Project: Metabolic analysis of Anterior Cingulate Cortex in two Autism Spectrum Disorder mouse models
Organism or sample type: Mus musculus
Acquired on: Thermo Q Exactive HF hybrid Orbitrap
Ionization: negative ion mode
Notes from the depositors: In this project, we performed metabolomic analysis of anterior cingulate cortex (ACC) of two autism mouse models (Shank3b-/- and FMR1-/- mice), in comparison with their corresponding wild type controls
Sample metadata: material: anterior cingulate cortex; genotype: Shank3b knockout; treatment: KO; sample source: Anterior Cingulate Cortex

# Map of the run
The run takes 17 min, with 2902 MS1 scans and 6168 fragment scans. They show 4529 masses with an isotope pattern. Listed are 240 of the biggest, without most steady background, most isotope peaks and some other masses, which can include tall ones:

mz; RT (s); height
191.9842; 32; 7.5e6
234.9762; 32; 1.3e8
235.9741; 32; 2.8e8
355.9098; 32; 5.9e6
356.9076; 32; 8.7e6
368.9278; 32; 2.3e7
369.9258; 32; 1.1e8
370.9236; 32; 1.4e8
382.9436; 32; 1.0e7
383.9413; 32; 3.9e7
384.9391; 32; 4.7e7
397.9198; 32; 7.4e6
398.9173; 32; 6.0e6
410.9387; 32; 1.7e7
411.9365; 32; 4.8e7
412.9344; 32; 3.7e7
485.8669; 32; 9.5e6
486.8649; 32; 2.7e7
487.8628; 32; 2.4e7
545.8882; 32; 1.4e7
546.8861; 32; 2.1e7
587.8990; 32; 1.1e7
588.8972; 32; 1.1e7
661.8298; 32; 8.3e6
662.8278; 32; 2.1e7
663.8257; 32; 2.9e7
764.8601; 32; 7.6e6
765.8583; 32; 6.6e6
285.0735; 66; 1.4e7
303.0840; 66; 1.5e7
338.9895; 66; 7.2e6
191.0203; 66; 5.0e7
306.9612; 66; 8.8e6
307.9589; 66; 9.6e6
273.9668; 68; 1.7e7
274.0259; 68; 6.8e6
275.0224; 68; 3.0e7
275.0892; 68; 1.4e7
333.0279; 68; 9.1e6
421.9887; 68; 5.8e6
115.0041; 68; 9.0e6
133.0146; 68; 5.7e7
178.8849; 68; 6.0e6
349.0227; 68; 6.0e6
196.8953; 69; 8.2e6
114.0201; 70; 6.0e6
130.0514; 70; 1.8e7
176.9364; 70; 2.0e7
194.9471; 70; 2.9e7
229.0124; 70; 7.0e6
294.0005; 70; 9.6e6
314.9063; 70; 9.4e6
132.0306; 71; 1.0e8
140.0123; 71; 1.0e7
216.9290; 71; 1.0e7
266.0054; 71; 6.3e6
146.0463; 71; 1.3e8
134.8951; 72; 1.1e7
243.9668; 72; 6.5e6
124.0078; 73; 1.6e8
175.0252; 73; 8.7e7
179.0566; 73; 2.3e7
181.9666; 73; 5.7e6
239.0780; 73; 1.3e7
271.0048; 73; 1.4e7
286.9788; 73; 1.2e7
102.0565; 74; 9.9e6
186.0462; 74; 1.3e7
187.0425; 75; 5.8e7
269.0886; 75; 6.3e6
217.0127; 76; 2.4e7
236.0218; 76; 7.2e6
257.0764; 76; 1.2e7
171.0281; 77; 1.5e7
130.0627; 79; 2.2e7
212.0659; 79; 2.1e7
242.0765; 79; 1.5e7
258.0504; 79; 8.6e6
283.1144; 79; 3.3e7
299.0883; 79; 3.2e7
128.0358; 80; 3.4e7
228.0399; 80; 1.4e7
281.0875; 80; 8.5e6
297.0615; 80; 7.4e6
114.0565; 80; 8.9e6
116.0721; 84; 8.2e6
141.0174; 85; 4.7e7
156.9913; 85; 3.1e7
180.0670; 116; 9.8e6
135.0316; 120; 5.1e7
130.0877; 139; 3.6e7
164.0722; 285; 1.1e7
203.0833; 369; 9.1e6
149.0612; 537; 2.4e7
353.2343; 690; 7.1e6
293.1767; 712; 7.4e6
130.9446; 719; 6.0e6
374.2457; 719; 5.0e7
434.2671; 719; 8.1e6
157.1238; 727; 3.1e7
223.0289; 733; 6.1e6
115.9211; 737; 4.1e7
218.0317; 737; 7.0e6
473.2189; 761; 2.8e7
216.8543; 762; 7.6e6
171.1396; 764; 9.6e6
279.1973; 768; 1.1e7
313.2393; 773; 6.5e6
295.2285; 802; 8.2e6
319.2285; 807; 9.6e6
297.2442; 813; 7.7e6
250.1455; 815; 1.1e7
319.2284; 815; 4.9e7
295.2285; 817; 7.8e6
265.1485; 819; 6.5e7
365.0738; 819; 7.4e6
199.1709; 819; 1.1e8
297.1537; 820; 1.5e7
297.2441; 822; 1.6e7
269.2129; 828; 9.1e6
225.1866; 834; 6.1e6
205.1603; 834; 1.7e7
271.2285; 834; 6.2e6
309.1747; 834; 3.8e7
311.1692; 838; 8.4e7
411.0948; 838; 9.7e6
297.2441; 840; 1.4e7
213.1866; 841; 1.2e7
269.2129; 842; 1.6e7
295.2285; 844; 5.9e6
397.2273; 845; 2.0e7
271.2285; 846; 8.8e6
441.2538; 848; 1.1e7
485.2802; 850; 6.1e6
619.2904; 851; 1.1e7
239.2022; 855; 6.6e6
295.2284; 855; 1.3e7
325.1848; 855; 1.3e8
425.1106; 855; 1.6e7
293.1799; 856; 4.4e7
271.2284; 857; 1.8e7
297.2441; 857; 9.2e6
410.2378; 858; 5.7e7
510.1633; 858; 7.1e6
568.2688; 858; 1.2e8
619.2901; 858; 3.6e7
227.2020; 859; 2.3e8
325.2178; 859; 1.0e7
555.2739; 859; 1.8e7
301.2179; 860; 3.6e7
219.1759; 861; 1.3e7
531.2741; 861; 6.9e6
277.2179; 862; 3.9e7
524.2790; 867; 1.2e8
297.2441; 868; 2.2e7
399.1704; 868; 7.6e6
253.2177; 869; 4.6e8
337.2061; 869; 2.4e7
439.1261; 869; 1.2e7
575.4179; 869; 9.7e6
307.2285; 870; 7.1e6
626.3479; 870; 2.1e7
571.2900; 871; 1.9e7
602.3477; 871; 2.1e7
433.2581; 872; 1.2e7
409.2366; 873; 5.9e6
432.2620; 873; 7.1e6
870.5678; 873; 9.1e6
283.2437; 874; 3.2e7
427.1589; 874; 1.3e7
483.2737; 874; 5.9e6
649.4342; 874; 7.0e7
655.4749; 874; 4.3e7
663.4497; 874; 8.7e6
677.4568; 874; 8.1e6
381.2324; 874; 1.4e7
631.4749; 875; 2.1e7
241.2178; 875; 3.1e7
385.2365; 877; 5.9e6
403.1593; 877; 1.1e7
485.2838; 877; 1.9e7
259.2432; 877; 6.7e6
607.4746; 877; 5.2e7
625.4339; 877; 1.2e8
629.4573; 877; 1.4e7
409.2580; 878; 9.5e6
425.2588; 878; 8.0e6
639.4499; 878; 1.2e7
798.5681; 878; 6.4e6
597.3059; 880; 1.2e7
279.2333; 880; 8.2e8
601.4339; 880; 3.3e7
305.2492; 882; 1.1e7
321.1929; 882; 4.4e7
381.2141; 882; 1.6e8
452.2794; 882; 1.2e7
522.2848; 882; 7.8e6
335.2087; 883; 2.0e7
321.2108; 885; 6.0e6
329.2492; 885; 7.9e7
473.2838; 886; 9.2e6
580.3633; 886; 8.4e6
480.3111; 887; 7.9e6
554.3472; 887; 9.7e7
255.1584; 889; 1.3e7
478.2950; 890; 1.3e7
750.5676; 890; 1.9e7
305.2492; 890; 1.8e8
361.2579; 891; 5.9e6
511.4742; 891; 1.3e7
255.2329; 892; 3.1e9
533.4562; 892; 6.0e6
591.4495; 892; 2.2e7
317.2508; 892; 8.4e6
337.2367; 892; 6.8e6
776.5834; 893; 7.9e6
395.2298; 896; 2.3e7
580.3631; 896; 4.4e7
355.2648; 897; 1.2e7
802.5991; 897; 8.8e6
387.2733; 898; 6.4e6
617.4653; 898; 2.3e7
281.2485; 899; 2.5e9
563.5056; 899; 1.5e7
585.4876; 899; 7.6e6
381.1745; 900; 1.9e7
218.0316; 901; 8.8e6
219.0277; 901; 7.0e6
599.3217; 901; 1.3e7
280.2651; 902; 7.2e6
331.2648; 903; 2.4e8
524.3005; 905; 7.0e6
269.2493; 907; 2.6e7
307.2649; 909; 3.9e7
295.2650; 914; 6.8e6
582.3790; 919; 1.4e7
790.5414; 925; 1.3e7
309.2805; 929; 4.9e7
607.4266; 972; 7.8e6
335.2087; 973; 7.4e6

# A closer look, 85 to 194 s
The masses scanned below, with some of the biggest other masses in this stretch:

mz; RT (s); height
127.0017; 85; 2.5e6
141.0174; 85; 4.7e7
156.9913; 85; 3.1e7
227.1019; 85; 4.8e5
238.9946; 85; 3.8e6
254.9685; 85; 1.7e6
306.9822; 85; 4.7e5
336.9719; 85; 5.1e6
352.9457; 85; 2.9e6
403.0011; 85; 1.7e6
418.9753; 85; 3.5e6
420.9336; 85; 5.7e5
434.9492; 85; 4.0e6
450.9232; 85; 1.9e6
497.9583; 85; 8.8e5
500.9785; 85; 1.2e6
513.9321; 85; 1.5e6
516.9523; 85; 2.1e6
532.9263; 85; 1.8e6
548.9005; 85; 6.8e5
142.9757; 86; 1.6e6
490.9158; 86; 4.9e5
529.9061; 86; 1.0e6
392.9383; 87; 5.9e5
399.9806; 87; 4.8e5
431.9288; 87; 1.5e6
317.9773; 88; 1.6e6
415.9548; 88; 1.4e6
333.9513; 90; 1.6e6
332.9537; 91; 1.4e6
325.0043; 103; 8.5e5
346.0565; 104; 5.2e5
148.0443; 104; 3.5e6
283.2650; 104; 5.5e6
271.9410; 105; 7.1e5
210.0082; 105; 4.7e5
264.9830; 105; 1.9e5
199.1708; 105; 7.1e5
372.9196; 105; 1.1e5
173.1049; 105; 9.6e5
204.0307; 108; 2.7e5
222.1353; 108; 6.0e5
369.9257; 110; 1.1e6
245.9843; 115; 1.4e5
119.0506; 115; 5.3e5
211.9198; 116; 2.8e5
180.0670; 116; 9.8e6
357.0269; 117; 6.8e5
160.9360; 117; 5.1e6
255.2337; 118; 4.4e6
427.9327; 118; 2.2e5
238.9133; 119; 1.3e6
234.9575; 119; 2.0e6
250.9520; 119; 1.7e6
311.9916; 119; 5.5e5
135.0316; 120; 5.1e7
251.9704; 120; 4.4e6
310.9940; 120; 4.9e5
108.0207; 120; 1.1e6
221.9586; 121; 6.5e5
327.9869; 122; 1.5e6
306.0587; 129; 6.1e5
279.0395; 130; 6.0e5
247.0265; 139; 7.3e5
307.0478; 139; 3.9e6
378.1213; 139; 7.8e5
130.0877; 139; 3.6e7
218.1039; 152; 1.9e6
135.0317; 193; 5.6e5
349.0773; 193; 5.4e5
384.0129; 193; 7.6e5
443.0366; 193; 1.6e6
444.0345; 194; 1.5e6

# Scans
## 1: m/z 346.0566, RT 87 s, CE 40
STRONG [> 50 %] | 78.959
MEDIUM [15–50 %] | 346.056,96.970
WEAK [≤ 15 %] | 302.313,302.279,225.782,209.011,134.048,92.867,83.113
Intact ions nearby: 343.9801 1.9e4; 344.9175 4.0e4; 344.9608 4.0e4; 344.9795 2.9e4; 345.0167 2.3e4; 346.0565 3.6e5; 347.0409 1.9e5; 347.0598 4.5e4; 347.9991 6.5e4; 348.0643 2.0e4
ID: Likely adenosine 5'-monophosphate, Nc1ncnc2c1ncn2C1OC(COP(=O)(O)O)C(O)C1O (C10H14N5O7P, [M-H]-). (p = 0.84).
Candidates for C10H14N5O7P [M-H]-, with the chance of each: adenosine 5'-monophosphate, Nc1ncnc2c1ncn2C1OC(COP(=O)(O)O)C(O)C1O 0.84 | something else 0.16
Peak assignments: 78.959 O3P- metaphosphate | 96.970 H2O4P- dihydrogen phosphate | 134.048 C5H4N5- deprotonated adenine | 346.056 precursor

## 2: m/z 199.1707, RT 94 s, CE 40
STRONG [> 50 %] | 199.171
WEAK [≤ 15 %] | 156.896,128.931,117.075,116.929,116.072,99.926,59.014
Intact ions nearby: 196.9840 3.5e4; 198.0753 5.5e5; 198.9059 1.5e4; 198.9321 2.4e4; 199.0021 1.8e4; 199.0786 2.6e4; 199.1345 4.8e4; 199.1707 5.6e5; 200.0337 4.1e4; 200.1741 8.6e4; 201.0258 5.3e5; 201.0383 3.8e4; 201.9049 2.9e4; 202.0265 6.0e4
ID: Composition C12H23O2-; not identified further.

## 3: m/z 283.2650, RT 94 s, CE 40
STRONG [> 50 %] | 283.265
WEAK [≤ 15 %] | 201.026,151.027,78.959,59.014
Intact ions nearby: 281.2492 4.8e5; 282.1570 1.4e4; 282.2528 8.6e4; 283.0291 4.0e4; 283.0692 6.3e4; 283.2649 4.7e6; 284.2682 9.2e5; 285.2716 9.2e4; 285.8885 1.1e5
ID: Ion C18H35O2-, likely [M-H]- of C18H36O2; structure open.

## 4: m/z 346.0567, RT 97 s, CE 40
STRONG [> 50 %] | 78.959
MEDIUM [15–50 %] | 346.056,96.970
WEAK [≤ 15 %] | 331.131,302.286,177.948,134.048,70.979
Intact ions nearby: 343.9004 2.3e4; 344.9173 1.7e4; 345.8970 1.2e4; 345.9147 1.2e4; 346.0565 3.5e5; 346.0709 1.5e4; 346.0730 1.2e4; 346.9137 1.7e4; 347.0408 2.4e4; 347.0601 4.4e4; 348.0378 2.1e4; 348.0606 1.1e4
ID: Likely adenosine 5'-monophosphate, Nc1ncnc2c1ncn2C1OC(COP(=O)(O)O)C(O)C1O (C10H14N5O7P, [M-H]-). (p = 0.84). Class: Purine nucleotides.
Candidates for C10H14N5O7P [M-H]-, with the chance of each: adenosine 5'-monophosphate, Nc1ncnc2c1ncn2C1OC(COP(=O)(O)O)C(O)C1O 0.84 | something else 0.16
Peak assignments: 78.959 O3P- metaphosphate | 96.970 H2O4P- dihydrogen phosphate | 134.048 C5H4N5- deprotonated adenine | 346.056 precursor

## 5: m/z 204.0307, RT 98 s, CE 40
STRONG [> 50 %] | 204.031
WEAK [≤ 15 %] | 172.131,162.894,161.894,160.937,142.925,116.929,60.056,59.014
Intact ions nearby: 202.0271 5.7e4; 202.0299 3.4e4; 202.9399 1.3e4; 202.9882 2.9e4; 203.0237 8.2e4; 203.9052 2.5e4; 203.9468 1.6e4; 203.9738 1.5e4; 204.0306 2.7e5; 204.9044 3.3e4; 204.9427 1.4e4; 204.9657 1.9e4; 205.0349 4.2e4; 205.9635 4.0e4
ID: Likely inorganic or metal-containing ion. (p = 0.80)

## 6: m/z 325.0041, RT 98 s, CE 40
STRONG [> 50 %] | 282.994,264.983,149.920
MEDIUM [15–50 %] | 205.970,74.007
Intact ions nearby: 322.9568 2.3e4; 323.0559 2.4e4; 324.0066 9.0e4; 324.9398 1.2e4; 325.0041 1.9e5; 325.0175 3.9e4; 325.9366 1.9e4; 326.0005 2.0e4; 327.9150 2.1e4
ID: Likely inorganic or metal-containing ion. (p = 0.80)

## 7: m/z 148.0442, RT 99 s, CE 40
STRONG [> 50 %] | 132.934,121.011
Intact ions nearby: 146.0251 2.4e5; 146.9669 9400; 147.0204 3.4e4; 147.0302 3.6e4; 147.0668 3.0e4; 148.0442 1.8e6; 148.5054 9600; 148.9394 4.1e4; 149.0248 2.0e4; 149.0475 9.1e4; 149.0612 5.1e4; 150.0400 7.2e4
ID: Ion formula probably C5H10NO2S-. A better scan would help confirm this. Much of the strong signal is not assigned to this ion.

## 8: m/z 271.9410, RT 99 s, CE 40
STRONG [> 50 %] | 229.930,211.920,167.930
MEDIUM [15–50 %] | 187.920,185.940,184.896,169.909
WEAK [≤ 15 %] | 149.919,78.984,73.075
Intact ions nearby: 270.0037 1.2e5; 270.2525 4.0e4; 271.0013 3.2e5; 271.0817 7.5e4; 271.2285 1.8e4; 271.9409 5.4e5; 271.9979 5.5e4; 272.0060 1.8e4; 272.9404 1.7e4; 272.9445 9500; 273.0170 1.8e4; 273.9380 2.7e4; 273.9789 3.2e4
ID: Likely inorganic or metal-containing ion. (p = 0.80)

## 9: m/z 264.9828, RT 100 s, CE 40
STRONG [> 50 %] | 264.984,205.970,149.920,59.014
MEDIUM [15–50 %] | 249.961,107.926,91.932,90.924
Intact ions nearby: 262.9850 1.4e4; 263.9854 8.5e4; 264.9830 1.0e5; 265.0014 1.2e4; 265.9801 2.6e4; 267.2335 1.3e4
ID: Likely inorganic or metal-containing ion. (p = 0.80)

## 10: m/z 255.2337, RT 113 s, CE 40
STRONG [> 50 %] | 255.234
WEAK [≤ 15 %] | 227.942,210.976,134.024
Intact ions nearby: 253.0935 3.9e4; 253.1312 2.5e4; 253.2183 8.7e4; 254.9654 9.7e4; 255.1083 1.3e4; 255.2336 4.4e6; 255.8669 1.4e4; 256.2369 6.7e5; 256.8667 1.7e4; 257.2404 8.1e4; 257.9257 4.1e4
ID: Ion formula probably C16H31O2-. A better scan would help confirm this.

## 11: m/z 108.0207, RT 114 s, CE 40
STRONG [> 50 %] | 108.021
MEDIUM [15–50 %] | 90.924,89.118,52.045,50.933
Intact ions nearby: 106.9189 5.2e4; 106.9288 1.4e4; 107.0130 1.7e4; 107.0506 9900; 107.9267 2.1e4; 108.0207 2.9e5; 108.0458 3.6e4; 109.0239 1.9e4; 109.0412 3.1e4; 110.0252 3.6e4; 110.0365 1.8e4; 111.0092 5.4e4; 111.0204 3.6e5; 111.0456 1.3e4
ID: Composition C4H2N3O-; not identified further. Possibly formed in the source.

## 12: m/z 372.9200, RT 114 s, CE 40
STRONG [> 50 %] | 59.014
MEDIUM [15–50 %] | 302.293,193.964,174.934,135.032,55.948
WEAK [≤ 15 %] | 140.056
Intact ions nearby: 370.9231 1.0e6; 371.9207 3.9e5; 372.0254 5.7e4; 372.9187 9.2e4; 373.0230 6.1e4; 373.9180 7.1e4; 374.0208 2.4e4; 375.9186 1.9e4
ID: Unassigned.

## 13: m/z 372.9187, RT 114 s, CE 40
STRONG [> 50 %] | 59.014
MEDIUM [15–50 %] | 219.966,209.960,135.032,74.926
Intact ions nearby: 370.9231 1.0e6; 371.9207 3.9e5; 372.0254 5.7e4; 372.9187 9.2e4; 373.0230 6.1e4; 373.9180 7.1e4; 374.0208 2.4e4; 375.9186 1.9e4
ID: Unassigned.

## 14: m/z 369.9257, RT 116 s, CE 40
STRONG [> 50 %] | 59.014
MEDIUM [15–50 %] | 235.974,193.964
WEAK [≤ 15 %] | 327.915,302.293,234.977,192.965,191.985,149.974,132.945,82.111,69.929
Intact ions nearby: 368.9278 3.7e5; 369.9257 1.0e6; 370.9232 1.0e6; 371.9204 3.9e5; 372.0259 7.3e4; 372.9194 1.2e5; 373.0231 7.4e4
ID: Likely inorganic or metal-containing ion. (p = 0.80)

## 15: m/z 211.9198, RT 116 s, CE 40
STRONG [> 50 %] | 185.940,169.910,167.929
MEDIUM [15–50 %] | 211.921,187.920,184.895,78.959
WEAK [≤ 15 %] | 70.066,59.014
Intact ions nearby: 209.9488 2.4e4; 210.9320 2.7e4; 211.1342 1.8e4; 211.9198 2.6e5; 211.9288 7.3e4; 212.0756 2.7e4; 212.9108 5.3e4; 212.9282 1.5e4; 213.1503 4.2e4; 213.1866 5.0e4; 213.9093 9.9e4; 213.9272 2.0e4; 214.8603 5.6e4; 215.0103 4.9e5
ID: Likely inorganic or metal-containing ion. (p = 0.80)

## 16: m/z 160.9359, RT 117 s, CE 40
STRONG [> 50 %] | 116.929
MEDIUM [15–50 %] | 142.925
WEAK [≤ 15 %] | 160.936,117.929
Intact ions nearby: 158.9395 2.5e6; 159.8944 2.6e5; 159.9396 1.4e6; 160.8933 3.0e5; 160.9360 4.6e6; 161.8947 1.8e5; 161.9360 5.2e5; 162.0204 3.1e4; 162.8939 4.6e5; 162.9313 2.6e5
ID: Likely inorganic or metal-containing ion. (p = 0.80)

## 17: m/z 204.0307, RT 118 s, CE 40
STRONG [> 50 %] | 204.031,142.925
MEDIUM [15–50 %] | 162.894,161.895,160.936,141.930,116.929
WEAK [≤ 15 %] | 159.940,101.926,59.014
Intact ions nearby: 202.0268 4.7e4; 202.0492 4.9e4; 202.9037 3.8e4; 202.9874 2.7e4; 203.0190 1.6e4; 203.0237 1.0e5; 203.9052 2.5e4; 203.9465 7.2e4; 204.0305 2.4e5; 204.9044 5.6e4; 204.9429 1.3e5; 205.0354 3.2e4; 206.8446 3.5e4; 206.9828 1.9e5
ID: Likely inorganic or metal-containing ion. (p = 0.80)

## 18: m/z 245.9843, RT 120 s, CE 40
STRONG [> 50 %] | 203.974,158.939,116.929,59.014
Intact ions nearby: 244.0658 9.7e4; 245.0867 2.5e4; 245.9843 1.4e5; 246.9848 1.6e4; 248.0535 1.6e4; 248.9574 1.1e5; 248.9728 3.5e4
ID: Likely inorganic or metal-containing ion. (p = 0.80)

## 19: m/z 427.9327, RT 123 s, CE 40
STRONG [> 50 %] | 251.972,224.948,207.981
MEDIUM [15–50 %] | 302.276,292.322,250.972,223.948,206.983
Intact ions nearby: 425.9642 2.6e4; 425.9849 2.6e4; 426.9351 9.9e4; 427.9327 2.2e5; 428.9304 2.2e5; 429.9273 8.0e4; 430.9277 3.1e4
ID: Likely inorganic or metal-containing ion. (p = 0.80)

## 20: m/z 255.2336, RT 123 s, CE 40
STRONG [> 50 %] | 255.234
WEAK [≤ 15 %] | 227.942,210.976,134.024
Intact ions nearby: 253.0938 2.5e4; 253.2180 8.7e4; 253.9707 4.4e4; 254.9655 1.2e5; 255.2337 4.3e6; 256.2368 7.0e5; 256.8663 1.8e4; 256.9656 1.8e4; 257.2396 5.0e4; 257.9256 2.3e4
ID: Ion formula probably C16H31O2-. A better scan would help confirm this.

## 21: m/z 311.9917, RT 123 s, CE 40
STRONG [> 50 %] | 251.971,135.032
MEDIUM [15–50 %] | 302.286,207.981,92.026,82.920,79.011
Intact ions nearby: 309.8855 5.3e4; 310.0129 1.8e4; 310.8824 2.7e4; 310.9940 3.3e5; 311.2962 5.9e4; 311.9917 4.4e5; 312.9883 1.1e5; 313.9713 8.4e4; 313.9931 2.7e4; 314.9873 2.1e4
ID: Losses from the precursor: C2H4O2 to 251.971.

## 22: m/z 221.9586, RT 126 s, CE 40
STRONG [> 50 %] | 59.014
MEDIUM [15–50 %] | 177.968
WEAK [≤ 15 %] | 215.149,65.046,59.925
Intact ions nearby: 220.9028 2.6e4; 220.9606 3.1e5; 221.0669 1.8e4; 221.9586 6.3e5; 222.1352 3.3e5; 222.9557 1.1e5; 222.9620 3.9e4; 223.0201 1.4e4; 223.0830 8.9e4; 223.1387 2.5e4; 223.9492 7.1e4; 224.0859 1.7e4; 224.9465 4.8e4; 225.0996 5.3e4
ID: Losses from the precursor: CO2 to 177.968.

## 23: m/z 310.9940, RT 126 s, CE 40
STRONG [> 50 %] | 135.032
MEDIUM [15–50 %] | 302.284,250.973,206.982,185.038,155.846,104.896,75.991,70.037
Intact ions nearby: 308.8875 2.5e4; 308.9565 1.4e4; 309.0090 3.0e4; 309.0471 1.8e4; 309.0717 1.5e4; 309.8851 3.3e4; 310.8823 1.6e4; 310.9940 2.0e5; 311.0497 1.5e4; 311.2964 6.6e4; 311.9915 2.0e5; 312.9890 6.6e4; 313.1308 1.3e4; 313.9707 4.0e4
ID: Losses from the precursor: C2H4O2 to 250.973.

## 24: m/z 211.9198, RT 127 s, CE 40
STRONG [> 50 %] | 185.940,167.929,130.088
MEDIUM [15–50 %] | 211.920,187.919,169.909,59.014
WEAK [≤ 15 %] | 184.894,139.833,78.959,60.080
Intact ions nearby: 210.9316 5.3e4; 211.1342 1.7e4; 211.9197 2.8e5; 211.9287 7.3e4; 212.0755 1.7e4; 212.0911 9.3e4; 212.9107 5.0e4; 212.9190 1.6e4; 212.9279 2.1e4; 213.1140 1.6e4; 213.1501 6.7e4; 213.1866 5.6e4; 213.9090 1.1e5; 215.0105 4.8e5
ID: Likely inorganic or metal-containing ion. (p = 0.80)

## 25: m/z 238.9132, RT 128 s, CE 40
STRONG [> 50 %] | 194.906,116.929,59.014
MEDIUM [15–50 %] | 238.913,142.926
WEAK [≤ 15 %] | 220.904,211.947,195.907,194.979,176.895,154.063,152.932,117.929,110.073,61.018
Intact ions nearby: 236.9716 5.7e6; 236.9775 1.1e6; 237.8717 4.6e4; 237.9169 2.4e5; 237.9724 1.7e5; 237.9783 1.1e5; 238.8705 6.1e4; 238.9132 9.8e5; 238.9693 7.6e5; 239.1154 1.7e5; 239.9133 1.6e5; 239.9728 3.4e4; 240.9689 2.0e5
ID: Likely inorganic or metal-containing ion. (p = 0.80) The spectrum may be mixed.

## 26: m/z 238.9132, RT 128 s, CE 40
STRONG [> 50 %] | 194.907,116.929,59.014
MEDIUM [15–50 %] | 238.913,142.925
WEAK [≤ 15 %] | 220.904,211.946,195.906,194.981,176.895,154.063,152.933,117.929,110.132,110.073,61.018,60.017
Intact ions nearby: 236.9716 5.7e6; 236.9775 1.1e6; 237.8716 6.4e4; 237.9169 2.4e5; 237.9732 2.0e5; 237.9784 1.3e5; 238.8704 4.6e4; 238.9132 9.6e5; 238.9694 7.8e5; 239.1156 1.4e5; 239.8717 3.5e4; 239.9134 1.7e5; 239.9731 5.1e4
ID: Likely inorganic or metal-containing ion. (p = 0.80) The spectrum may be mixed.

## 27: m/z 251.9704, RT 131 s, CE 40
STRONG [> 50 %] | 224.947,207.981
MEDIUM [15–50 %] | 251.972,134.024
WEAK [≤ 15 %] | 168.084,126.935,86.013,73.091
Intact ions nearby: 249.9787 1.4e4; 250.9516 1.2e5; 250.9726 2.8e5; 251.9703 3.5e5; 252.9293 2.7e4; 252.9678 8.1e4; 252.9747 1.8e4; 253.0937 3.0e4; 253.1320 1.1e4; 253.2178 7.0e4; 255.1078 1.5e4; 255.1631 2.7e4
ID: Likely inorganic or metal-containing ion. (p = 0.80)

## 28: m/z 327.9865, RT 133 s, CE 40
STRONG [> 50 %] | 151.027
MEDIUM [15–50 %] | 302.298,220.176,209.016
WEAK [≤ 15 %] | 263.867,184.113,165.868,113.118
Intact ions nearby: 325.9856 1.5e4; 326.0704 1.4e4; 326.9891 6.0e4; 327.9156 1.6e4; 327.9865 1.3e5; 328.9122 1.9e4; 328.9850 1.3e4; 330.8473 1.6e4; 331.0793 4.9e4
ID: No annotation.

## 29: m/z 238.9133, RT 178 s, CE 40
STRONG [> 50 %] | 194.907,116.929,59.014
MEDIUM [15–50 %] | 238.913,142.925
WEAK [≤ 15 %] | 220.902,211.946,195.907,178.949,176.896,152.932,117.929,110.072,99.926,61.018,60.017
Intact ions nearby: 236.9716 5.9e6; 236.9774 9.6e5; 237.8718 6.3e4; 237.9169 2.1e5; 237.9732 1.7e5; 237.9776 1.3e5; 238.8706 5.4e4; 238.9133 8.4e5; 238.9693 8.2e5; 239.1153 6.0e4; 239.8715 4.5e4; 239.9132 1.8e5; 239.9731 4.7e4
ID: Likely inorganic or metal-containing ion. (p = 0.80) The spectrum may be mixed.

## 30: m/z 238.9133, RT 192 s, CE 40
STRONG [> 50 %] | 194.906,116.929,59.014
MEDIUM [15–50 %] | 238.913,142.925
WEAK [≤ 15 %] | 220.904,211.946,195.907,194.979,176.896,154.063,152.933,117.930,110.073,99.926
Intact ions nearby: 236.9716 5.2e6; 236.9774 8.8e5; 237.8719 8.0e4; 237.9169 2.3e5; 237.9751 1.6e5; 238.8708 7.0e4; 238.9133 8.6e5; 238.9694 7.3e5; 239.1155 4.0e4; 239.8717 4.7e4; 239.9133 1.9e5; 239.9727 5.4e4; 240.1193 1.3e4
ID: Likely inorganic or metal-containing ion. (p = 0.80) The spectrum may be mixed.

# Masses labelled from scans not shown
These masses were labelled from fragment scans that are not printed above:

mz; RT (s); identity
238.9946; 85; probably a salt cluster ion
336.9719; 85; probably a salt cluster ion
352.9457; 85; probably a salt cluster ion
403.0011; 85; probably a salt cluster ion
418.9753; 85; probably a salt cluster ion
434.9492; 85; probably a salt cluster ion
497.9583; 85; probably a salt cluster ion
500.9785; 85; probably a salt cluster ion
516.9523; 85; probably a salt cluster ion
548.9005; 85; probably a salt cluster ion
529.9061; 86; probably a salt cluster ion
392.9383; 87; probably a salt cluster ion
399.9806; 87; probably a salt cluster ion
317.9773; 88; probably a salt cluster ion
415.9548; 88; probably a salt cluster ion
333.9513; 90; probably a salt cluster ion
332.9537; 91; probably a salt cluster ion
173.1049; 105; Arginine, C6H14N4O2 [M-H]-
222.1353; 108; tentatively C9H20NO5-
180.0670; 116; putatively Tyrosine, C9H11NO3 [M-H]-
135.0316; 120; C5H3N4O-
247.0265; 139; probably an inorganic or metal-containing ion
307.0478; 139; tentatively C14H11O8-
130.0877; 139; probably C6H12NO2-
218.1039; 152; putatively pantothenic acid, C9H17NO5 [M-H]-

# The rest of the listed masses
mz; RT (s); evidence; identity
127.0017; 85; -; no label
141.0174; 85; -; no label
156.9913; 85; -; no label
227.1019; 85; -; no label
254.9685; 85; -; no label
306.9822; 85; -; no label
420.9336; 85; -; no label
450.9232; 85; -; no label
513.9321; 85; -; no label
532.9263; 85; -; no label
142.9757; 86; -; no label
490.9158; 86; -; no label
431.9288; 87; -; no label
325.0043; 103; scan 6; probably an inorganic or metal-containing ion
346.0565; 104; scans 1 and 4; likely adenosine 5'-monophosphate, C10H14N5O7P [M-H]-
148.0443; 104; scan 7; tentatively C5H10NO2S- (the spectrum may be mixed)
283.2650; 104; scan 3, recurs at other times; probably C18H36O2 [M-H]- (perhaps background, or a peak's tail)
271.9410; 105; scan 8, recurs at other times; probably an inorganic or metal-containing ion (perhaps background, or a peak's tail)
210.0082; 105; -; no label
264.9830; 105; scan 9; probably an inorganic or metal-containing ion
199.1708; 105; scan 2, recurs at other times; probably C12H23O2- (perhaps background, or a peak's tail)
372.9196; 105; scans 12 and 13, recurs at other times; no label (perhaps background, or a peak's tail)
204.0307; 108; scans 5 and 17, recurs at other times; probably an inorganic or metal-containing ion (perhaps background, or a peak's tail)
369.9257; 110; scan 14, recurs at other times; probably an inorganic or metal-containing ion (perhaps background, or a peak's tail)
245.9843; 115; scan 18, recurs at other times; probably an inorganic or metal-containing ion (perhaps background, or a peak's tail)
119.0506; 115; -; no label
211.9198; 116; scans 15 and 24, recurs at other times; probably an inorganic or metal-containing ion (perhaps background, or a peak's tail)
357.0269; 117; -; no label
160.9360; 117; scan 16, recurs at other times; probably an inorganic or metal-containing ion (perhaps background, or a peak's tail)
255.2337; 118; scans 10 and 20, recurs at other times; tentatively C16H31O2- (perhaps background, or a peak's tail)
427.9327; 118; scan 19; probably an inorganic or metal-containing ion
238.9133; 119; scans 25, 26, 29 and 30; probably an inorganic or metal-containing ion
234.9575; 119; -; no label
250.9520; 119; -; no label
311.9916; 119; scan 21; no label
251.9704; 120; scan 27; probably an inorganic or metal-containing ion
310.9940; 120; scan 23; no label
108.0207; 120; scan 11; probably C4H2N3O-
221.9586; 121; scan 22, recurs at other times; no label (perhaps background, or a peak's tail)
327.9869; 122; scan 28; no label
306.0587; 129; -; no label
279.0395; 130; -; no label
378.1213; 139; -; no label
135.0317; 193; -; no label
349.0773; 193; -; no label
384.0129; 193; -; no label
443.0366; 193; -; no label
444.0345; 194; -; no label